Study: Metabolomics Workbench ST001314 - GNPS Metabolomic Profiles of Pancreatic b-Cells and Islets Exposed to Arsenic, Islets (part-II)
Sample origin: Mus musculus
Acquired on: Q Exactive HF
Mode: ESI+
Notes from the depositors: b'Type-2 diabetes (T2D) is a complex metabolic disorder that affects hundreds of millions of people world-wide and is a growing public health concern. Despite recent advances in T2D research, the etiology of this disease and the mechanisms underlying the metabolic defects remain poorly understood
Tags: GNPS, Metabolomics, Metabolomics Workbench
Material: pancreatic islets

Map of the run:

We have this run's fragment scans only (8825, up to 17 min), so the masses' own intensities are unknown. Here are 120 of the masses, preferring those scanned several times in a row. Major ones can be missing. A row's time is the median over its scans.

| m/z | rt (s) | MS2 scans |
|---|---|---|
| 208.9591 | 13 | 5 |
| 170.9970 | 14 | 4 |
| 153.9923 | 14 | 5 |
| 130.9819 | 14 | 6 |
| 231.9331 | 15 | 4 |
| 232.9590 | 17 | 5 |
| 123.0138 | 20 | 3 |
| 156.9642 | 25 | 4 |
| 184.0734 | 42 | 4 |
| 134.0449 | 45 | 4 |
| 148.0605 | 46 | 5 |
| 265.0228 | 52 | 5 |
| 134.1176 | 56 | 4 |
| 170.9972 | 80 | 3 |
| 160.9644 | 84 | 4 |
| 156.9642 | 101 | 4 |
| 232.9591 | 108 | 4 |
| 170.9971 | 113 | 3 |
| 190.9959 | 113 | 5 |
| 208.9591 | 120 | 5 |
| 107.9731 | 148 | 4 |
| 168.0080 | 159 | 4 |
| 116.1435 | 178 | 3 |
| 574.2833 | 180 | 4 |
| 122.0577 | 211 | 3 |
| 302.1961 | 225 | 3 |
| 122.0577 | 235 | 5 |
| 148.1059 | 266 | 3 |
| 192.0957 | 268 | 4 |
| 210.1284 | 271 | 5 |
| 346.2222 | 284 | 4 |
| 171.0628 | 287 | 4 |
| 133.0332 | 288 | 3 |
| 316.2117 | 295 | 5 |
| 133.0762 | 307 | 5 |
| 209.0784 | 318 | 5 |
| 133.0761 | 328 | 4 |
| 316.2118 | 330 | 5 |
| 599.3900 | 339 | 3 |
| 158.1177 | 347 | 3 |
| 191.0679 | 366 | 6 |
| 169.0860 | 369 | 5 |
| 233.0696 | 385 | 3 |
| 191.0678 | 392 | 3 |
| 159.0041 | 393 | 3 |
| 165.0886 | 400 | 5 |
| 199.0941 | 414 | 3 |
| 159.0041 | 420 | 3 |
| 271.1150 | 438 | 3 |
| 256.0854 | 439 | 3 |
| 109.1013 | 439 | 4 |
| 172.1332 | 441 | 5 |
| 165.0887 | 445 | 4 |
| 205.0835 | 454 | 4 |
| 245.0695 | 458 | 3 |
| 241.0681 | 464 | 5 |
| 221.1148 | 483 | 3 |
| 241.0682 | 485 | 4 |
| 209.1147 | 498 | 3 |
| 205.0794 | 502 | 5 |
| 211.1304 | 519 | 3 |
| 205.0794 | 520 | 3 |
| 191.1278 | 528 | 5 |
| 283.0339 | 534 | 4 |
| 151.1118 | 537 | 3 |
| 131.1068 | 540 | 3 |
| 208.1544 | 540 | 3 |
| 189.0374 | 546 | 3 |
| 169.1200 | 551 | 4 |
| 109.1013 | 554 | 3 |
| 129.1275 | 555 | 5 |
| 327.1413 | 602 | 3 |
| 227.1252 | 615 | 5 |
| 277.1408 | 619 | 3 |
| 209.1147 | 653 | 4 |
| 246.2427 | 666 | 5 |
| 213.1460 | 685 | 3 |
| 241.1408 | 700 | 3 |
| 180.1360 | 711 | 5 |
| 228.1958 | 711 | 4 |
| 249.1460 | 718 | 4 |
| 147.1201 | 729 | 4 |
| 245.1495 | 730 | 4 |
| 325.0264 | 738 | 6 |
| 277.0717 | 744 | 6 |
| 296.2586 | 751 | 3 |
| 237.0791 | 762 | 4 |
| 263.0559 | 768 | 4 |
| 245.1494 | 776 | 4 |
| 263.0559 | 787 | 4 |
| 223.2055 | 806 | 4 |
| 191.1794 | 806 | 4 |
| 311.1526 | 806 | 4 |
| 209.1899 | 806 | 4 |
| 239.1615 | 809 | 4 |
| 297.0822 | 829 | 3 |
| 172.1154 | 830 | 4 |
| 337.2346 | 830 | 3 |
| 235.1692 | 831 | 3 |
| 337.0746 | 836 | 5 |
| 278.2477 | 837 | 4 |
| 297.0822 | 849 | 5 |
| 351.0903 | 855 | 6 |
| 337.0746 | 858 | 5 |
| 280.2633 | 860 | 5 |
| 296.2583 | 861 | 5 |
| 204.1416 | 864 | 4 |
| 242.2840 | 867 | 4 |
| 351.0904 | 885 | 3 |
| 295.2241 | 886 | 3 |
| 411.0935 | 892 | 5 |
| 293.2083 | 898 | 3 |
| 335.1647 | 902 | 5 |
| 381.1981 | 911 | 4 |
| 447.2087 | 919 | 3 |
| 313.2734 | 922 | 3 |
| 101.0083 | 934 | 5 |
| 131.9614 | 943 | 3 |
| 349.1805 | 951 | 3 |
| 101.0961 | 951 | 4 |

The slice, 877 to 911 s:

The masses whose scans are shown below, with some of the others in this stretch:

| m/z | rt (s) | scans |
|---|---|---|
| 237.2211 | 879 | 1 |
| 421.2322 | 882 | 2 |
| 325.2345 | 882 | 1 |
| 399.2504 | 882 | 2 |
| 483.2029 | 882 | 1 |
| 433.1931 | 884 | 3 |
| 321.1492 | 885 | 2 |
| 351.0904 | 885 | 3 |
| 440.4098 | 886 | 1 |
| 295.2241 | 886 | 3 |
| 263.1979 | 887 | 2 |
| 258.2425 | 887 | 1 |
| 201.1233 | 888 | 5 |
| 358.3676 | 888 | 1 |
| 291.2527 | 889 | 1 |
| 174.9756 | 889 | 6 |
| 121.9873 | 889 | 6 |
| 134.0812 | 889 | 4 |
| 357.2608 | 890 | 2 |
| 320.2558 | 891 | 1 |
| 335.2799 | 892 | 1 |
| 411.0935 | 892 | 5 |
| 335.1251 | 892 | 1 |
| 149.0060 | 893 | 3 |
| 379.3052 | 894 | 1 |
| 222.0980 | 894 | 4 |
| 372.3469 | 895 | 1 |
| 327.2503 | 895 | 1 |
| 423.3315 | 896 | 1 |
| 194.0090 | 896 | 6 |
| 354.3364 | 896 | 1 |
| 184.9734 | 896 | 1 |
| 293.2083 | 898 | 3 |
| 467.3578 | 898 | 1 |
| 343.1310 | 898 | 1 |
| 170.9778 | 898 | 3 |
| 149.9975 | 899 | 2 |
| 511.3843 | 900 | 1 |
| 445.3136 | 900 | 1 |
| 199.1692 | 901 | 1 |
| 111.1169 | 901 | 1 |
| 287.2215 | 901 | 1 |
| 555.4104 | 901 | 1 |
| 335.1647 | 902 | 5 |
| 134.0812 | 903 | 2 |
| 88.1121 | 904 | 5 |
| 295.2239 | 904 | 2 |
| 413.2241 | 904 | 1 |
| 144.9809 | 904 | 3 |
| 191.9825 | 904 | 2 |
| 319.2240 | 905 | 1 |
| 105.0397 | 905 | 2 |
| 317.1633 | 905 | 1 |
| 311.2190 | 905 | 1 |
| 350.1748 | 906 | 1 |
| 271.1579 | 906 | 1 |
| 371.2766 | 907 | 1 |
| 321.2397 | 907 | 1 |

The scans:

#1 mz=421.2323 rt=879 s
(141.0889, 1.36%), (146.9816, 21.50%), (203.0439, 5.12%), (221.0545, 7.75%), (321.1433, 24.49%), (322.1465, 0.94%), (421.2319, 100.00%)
C18H39NaO7P+; most likely C18H39O7P as [M+Na]+. No structure assigned. Likely class: Organic phosphoric acids and derivatives.
Candidates for C18H39O7P [M+Na]+, with the chance of each: Tri(butoxyethyl)phosphate, CCCCOCCOP(=O)(OCCOCCCC)OCCOCCCC: 0.17; not listed: 0.83
Peaks: 141.0889: C6H14NaO2+; 146.9816: C2H5NaO4P+; 203.0439: C6H13NaO4P+; 221.0545: C6H15NaO5P+; 321.1433: C12H27NaO6P+ loss of C6H12O; 421.2319: C18H39NaO7P+ precursor

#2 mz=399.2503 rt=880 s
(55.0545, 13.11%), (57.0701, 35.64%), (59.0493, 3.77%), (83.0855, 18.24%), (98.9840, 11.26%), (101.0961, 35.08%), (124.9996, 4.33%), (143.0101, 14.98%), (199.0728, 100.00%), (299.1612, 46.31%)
Elutes with scan 1, and together they fit one molecule, C18H39O7P, as [M+Na]+ there and [M+H]+ here. C18H39O7P, seen as [M+H]+; assigned to Tri(butoxyethyl)phosphate, CCCCOCCOP(=O)(OCCOCCCC)OCCOCCCC. Likely class: Organic phosphoric acids and derivatives.
Candidates for C18H39O7P [M+H]+, with the chance of each: Tri(butoxyethyl)phosphate, CCCCOCCOP(=O)(OCCOCCCC)OCCOCCCC: 0.97; not listed: 0.03
Peaks: 55.0545: C4H7+; 57.0701: C4H9+ from *CCCC; 83.0855: C6H11+; 98.9840: H4O4P+; 101.0961: C6H13O+ from *CCOCCCC; 124.9996: C2H6O4P+; 143.0101: C2H8O5P+; 199.0728: C6H16O5P+; 299.1612: C12H28O6P+ from *OP(=O)(OCCOCCCC)OCCOCCCC

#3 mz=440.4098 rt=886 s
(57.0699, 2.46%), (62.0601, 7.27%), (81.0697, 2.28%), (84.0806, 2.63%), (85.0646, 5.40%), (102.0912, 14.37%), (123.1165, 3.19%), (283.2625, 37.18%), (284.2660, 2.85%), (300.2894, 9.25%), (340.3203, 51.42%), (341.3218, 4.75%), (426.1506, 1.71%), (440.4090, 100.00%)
C27H54NO3+; most likely C27H53NO3 as [M+H]+. No structure assigned. Likely class: Fatty Acyls.
Candidates for C27H53NO3 [M+H]+, with the chance of each: CCCCCCCCCCCCCCCC(=O)OCCN1C(C)(C)CC(O)CC1(C)C (in silico): 0.20; not listed: 0.80
Peaks: 57.0699: C4H9+; 62.0601: C2H8NO+; 81.0697: C6H9+; 84.0806: C5H10N+; 85.0646: C5H9O+; 102.0912: C5H12NO+; 123.1165: C9H15+; 283.2625: C18H35O2+ loss of C9H19NO; 300.2894: C18H38NO2+ loss of C9H16O; 340.3203: C21H42NO2+ loss of C6H12O; 440.4090: C27H54NO3+ precursor

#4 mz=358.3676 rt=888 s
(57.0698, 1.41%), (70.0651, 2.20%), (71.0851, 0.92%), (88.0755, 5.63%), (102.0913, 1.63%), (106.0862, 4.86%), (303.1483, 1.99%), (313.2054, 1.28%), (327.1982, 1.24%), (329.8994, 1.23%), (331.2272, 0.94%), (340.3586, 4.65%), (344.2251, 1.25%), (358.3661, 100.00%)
Composition C22H48NO2+; not identified further.
Peaks: 57.0698: C4H9+; 71.0851: C5H11+; 358.3661: C22H48NO2+ precursor

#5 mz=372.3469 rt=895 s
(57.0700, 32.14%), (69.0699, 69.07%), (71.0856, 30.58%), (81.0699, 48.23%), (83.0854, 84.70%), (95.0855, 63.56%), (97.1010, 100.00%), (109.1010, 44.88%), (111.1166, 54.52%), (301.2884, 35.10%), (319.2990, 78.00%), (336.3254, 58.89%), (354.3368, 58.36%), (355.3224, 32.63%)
Composition C22H46NO3+; not identified further.
Peaks: 57.0700: C4H9+; 69.0699: C5H9+; 71.0856: C5H11+; 81.0699: C6H9+; 83.0854: C6H11+; 95.0855: C7H11+; 97.1010: C7H13+; 109.1010: C8H13+; 111.1166: C8H15+; 301.2884: C22H37+; 319.2990: C22H39O+ loss of 2 H2O + NH3; 336.3254: C22H42NO+ loss of 2 H2O; 354.3368: C22H44NO2+ loss of H2O

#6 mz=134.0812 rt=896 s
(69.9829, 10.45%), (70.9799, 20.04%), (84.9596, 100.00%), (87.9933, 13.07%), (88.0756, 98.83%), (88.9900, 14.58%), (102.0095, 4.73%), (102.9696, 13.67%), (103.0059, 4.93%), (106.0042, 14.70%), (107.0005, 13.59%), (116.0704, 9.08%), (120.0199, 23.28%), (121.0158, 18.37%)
C5H12NO3+; most likely C5H11NO3 as [M+H]+. No structure assigned. Much of the strong signal is not assigned to this ion.

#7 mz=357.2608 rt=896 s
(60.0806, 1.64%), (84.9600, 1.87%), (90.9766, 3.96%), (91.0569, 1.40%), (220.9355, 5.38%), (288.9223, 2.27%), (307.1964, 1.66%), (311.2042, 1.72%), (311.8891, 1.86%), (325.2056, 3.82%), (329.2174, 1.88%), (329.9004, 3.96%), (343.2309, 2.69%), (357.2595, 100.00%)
Composition C18H38NaO5+; not identified further. Another ion of the same compound would help confirm this.

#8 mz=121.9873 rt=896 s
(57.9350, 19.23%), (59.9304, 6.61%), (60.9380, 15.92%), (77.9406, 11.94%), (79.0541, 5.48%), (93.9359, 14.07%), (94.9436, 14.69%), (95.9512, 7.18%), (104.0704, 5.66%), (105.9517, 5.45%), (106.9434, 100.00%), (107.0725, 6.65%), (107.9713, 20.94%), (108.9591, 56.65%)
Reads as inorganic or metal-containing ion.

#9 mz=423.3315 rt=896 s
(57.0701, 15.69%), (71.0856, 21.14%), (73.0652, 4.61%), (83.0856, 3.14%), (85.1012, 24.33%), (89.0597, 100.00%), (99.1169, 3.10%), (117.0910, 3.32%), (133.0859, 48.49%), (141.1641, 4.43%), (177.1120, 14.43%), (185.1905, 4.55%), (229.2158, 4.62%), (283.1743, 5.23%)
Tentatively CCCCCCCCCCOCCOCCOCCOCCOCCOCCO or a related isomer (C22H46O7, [M+H]+). Likely class: Organooxygen compounds.
Peaks: 57.0701: C4H9+; 71.0856: C5H11+; 73.0652: C4H9O+; 85.1012: C6H13+; 89.0597: C4H9O2+; 133.0859: C6H13O3+; 141.1641: C10H21+; 177.1120: C8H17O4+; 185.1905: C12H25O+; 229.2158: C14H29O2+ loss of C8H18O5; 283.1743: C12H27O7+ loss of C10H20

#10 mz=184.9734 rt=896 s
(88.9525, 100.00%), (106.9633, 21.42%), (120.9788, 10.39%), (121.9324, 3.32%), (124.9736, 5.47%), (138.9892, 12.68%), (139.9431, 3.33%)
Reads as inorganic or metal-containing ion.

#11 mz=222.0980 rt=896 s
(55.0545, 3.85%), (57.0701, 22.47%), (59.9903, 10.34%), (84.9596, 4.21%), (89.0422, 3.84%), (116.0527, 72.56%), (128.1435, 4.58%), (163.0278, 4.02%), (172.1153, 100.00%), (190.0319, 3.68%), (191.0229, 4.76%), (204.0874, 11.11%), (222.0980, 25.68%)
Tentatively hydroxy N,N-dibutylcarbamodithioate, CCCCN(CCCC)C(=S)SO (C9H19NOS2, [M+H]+). Likely class: Organonitrogen compounds.
Candidates for C9H19NOS2 [M+H]+, with the chance of each: hydroxy N,N-dibutylcarbamodithioate, CCCCN(CCCC)C(=S)SO: 0.59; not listed: 0.41
Peaks: 57.0701: C4H9+ loss of C5H11NOS2; 59.9903: CH2NS+ loss of C8H18OS; 116.0527: C5H10NS+ loss of C4H10OS; 128.1435: C8H18N+ loss of CH2OS2; 172.1153: C9H18NS+ loss of H2OS; 204.0874: C9H18NS2+ loss of H2O; 222.0980: C9H20NOS2+ precursor

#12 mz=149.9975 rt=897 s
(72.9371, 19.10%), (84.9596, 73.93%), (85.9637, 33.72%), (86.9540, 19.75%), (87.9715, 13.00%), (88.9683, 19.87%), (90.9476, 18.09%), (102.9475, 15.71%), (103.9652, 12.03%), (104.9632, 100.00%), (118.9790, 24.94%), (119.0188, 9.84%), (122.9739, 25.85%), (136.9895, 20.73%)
Reads as inorganic or metal-containing ion.

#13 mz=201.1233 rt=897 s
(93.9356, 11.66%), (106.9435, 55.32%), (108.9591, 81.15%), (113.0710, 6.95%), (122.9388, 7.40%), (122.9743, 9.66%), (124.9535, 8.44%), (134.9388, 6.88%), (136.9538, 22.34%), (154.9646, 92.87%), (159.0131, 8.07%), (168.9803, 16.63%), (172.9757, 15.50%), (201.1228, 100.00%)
Reads as inorganic or metal-containing ion.

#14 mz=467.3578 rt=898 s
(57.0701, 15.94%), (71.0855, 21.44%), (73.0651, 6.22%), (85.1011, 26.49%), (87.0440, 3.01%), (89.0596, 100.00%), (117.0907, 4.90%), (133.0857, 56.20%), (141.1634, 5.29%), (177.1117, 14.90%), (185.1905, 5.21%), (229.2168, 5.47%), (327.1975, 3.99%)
C24H51O8+; most likely C24H50O8 as [M+H]+. No structure assigned. Likely class: Organooxygen compounds.
Candidates for C24H50O8 [M+H]+, with the chance of each: CCCCCCCCCCOCCOCCOCCOCCOCCOCCOCCO: 0.47; not listed: 0.53
Peaks: 57.0701: C4H9+; 71.0855: C5H11+; 73.0651: C4H9O+; 85.1011: C6H13+; 89.0596: C4H9O2+; 117.0907: C6H13O2+; 133.0857: C6H13O3+; 141.1634: C10H21+; 177.1117: C8H17O4+; 185.1905: C12H25O+; 229.2168: C14H29O2+

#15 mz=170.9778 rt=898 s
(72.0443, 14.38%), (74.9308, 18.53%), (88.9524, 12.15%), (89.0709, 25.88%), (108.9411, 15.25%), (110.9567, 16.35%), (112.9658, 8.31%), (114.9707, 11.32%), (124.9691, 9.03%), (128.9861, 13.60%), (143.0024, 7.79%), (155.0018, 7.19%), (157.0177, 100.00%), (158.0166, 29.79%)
Precursor loses C2H4O2 to 110.9567.

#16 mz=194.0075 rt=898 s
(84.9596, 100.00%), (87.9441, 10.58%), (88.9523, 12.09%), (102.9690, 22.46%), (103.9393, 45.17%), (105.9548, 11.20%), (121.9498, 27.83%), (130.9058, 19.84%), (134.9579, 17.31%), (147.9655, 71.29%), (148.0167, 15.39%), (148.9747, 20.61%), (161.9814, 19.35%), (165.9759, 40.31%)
Reads as inorganic or metal-containing ion.

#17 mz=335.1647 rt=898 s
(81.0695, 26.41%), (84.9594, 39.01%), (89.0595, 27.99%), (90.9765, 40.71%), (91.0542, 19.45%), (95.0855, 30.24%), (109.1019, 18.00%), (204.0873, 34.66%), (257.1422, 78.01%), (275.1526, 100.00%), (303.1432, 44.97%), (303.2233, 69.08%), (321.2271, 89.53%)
Unknown.

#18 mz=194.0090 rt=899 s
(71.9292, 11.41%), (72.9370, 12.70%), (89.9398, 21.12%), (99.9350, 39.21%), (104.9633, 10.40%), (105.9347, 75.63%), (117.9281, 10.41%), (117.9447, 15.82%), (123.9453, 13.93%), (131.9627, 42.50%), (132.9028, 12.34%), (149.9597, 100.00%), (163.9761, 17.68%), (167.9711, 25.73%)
Reads as inorganic or metal-containing ion.

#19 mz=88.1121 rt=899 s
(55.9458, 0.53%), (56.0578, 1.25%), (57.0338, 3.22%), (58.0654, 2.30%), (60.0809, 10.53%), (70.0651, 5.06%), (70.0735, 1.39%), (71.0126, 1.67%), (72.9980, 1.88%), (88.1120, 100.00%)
C5H14N+; most likely C5H13N as [M+H]+. No structure assigned.

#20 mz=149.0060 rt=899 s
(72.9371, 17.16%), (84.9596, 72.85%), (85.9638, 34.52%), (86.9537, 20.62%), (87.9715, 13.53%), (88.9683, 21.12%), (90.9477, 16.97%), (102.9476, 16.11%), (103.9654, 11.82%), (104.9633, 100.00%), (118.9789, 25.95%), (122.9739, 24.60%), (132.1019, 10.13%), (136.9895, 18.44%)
Reads as inorganic or metal-containing ion.

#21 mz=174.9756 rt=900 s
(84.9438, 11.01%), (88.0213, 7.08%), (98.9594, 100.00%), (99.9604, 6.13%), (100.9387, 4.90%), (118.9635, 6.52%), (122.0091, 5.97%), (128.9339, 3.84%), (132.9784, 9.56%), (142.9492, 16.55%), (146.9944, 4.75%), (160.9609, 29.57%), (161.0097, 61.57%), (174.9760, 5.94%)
Reads as inorganic or metal-containing ion.

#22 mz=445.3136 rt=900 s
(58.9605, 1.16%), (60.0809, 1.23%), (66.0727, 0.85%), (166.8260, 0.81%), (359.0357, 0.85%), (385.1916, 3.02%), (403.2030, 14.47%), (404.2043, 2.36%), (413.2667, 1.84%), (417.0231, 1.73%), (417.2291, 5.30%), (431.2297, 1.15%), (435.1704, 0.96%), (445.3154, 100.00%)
Elutes with scan 9, and together they fit one molecule, C22H46O7, as [M+H]+ there and [M+Na]+ here. That would make the ion C22H46NaO7+.

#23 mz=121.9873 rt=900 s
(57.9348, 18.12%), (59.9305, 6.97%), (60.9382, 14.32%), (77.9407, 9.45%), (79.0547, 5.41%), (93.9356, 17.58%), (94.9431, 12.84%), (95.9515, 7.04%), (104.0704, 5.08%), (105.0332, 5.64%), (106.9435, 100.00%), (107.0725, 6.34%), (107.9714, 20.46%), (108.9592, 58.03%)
Reads as inorganic or metal-containing ion.

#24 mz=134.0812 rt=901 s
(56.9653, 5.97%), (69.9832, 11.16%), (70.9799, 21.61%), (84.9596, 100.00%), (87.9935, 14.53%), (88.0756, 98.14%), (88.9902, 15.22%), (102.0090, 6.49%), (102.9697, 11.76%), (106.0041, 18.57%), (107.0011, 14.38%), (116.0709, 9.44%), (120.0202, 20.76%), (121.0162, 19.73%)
C5H12NO3+; most likely C5H11NO3 as [M+H]+. No structure assigned. Much of the strong signal is not assigned to this ion.

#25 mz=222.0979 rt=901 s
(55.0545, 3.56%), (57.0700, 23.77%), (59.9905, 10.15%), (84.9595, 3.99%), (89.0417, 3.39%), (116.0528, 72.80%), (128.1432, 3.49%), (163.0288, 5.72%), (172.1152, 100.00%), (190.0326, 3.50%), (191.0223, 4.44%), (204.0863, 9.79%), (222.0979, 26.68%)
Tentatively hydroxy N,N-dibutylcarbamodithioate, CCCCN(CCCC)C(=S)SO (C9H19NOS2, [M+H]+). Likely class: Organonitrogen compounds.
Candidates for C9H19NOS2 [M+H]+, with the chance of each: hydroxy N,N-dibutylcarbamodithioate, CCCCN(CCCC)C(=S)SO: 0.59; not listed: 0.41
Peaks: 57.0700: C4H9+ loss of C5H11NOS2; 59.9905: CH2NS+ loss of C8H18OS; 116.0528: C5H10NS+ loss of C4H10OS; 172.1152: C9H18NS+ loss of H2OS; 222.0979: C9H20NOS2+ precursor

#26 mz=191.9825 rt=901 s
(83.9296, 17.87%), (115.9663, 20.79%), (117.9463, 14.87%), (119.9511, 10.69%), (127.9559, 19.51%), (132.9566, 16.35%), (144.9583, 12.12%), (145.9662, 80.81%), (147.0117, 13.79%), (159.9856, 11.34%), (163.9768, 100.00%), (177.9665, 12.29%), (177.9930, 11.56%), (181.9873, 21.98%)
Reads as inorganic or metal-containing ion.

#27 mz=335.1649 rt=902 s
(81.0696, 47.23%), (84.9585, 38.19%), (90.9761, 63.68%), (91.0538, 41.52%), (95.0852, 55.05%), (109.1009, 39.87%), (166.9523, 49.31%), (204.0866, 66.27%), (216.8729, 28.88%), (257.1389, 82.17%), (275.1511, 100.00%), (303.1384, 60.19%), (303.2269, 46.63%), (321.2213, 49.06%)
Precursor loses CH4O to 303.1384.

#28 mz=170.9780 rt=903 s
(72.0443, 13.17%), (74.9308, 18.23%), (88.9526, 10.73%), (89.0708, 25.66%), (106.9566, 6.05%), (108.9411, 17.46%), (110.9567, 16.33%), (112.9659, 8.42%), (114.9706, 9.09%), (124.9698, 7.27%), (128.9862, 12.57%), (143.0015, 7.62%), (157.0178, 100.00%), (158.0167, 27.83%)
Precursor loses C2H4O2 to 110.9567.

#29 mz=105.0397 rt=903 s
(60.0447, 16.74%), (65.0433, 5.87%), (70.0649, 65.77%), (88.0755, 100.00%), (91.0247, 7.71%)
No annotation.

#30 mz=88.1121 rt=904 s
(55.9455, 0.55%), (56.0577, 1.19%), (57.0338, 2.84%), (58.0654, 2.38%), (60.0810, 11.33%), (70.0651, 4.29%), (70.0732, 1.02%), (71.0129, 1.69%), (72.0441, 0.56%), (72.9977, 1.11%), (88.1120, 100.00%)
C5H14N+; most likely C5H13N as [M+H]+. No structure assigned. Likely class: Organonitrogen compounds.
Candidates for C5H13N [M+H]+, with the chance of each: N-ethylpropan-1-amine, CCCNCC: 0.19; N,N-Diethylmethylamine, CCN(C)CC: 0.10; N-ethylpropan-2-amine, CCNC(C)C: 0.04; Isoamylamine, CC(C)CCN: 0.04; Pentylamine, CCCCCN: 0.04; not listed: 0.59
Peaks: 58.0654: C3H8N+ loss of C2H6; 60.0810: C3H10N+ loss of C2H4; 88.1120: C5H14N+ precursor

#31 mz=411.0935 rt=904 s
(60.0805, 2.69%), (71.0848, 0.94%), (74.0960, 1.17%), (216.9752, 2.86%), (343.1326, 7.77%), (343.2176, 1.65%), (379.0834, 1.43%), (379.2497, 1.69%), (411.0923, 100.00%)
Unassigned.

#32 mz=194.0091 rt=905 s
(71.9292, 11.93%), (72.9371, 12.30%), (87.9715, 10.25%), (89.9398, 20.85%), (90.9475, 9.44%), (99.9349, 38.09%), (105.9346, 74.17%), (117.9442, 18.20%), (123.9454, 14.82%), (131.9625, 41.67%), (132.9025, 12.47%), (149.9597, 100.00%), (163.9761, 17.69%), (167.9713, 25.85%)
Reads as inorganic or metal-containing ion.

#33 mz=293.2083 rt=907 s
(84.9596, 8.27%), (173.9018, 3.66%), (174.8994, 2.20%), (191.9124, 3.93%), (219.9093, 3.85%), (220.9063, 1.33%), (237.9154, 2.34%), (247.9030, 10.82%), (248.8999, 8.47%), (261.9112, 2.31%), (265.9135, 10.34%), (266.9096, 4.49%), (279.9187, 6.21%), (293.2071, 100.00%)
Reads as inorganic or metal-containing ion.

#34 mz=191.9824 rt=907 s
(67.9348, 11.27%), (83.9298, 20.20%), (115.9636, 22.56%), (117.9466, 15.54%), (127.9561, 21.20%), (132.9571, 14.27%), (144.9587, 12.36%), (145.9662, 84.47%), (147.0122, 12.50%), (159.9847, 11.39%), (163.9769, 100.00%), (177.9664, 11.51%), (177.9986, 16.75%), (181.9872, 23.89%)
Reads as inorganic or metal-containing ion.

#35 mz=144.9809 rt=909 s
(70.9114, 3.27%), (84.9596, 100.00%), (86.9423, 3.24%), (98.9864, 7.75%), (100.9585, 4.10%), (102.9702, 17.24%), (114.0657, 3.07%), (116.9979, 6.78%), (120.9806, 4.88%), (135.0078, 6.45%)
Reads as inorganic or metal-containing ion.

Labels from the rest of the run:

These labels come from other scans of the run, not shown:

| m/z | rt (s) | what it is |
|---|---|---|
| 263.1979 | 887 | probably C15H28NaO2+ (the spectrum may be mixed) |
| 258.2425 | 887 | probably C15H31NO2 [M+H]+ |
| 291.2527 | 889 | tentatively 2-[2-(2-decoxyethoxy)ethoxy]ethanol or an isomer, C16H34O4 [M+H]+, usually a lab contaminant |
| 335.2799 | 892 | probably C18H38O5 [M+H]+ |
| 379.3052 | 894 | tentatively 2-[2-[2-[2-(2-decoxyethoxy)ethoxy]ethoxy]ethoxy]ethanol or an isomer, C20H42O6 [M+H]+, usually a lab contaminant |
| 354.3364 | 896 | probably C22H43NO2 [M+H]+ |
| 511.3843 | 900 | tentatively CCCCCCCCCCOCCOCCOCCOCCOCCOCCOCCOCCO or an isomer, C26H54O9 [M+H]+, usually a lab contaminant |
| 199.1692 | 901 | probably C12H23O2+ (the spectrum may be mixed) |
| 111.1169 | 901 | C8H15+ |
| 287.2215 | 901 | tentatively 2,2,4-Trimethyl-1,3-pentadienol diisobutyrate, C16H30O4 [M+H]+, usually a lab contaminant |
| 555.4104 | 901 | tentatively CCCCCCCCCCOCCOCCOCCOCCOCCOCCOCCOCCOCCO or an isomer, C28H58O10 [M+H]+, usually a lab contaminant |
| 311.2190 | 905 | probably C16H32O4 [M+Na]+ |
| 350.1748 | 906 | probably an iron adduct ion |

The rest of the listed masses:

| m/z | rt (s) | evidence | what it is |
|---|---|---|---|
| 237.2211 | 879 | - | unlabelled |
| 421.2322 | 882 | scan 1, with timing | probably [M+Na]+ of the molecule that gives 399.2504 (Tri(butoxyethyl)phosphate), usually a lab contaminant |
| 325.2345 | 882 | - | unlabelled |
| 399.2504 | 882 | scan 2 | Tri(butoxyethyl)phosphate, C18H39O7P [M+H]+, usually a lab contaminant |
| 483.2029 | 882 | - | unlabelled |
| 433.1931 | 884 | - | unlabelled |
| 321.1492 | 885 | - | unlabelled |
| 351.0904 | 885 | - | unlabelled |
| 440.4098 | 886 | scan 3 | probably C27H53NO3 [M+H]+ |
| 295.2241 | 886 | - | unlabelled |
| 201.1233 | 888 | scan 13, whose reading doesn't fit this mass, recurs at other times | unlabelled (perhaps background, or a peak's tail) |
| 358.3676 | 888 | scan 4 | C22H48NO2+ |
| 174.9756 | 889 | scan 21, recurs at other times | probably an inorganic or metal-containing ion (perhaps background, or a peak's tail) |
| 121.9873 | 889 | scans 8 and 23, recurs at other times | probably an inorganic or metal-containing ion (perhaps background, or a peak's tail) |
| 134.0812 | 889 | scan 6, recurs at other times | probably C5H11NO3 [M+H]+ (the spectrum may be mixed) (perhaps background, or a peak's tail) |
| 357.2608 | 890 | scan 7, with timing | probably [M+Na]+ of the molecule that gives 335.2799 (C18H38O5) |
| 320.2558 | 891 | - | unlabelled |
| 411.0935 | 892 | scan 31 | unlabelled |
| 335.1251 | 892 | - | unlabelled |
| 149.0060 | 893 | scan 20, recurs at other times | probably an inorganic or metal-containing ion (perhaps background, or a peak's tail) |
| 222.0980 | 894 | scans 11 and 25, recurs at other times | tentatively hydroxy N,N-dibutylcarbamodithioate, C9H19NOS2 [M+H]+, usually a lab contaminant (perhaps background, or a peak's tail) |
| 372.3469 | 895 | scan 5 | C22H46NO3+ |
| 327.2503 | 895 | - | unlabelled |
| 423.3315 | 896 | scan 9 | tentatively CCCCCCCCCCOCCOCCOCCOCCOCCOCCO or an isomer, C22H46O7 [M+H]+, usually a lab contaminant |
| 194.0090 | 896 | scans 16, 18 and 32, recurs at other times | probably an inorganic or metal-containing ion (perhaps background, or a peak's tail) |
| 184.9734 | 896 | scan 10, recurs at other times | probably an inorganic or metal-containing ion (perhaps background, or a peak's tail) |
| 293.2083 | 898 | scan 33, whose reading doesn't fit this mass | unlabelled |
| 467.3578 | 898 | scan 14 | probably C24H50O8 [M+H]+ |
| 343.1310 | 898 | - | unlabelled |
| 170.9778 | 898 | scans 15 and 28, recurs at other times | unlabelled (perhaps background, or a peak's tail) |
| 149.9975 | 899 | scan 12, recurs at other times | probably an inorganic or metal-containing ion (perhaps background, or a peak's tail) |
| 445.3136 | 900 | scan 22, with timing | probably [M+Na]+ of the molecule that gives 423.3315 (tentatively CCCCCCCCCCOCCOCCOCCOCCOCCOCCO or an isomer), usually a lab contaminant |
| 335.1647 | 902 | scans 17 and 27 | unlabelled |
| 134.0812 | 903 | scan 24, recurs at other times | probably C5H11NO3 [M+H]+ (the spectrum may be mixed) (perhaps background, or a peak's tail) |
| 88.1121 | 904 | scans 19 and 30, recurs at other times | probably C5H13N [M+H]+ (perhaps background, or a peak's tail) |
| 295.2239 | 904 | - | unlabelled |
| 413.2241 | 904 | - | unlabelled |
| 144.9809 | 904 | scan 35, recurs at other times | probably an inorganic or metal-containing ion (perhaps background, or a peak's tail) |
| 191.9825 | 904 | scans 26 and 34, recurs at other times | probably an inorganic or metal-containing ion (perhaps background, or a peak's tail) |
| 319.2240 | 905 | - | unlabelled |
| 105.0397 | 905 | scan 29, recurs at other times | unlabelled (perhaps background, or a peak's tail) |
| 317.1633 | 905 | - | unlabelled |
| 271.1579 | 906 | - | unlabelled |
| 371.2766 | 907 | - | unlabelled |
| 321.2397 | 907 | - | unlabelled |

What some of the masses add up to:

- At 882 s, 2 masses probably come from one molecule, Tri(butoxyethyl)phosphate (C18H39O7P), usually a lab contaminant: 399.2504 [M+H]+ and 421.2322 [M+Na]+.
- At 892 s, 2 masses probably come from one molecule, C18H38O5: 335.2799 [M+H]+ and 357.2608 [M+Na]+.
- At 896 s, 2 masses probably come from one molecule, tentatively CCCCCCCCCCOCCOCCOCCOCCOCCOCCO or an isomer (C22H46O7), usually a lab contaminant: 423.3315 [M+H]+ and 445.3136 [M+Na]+.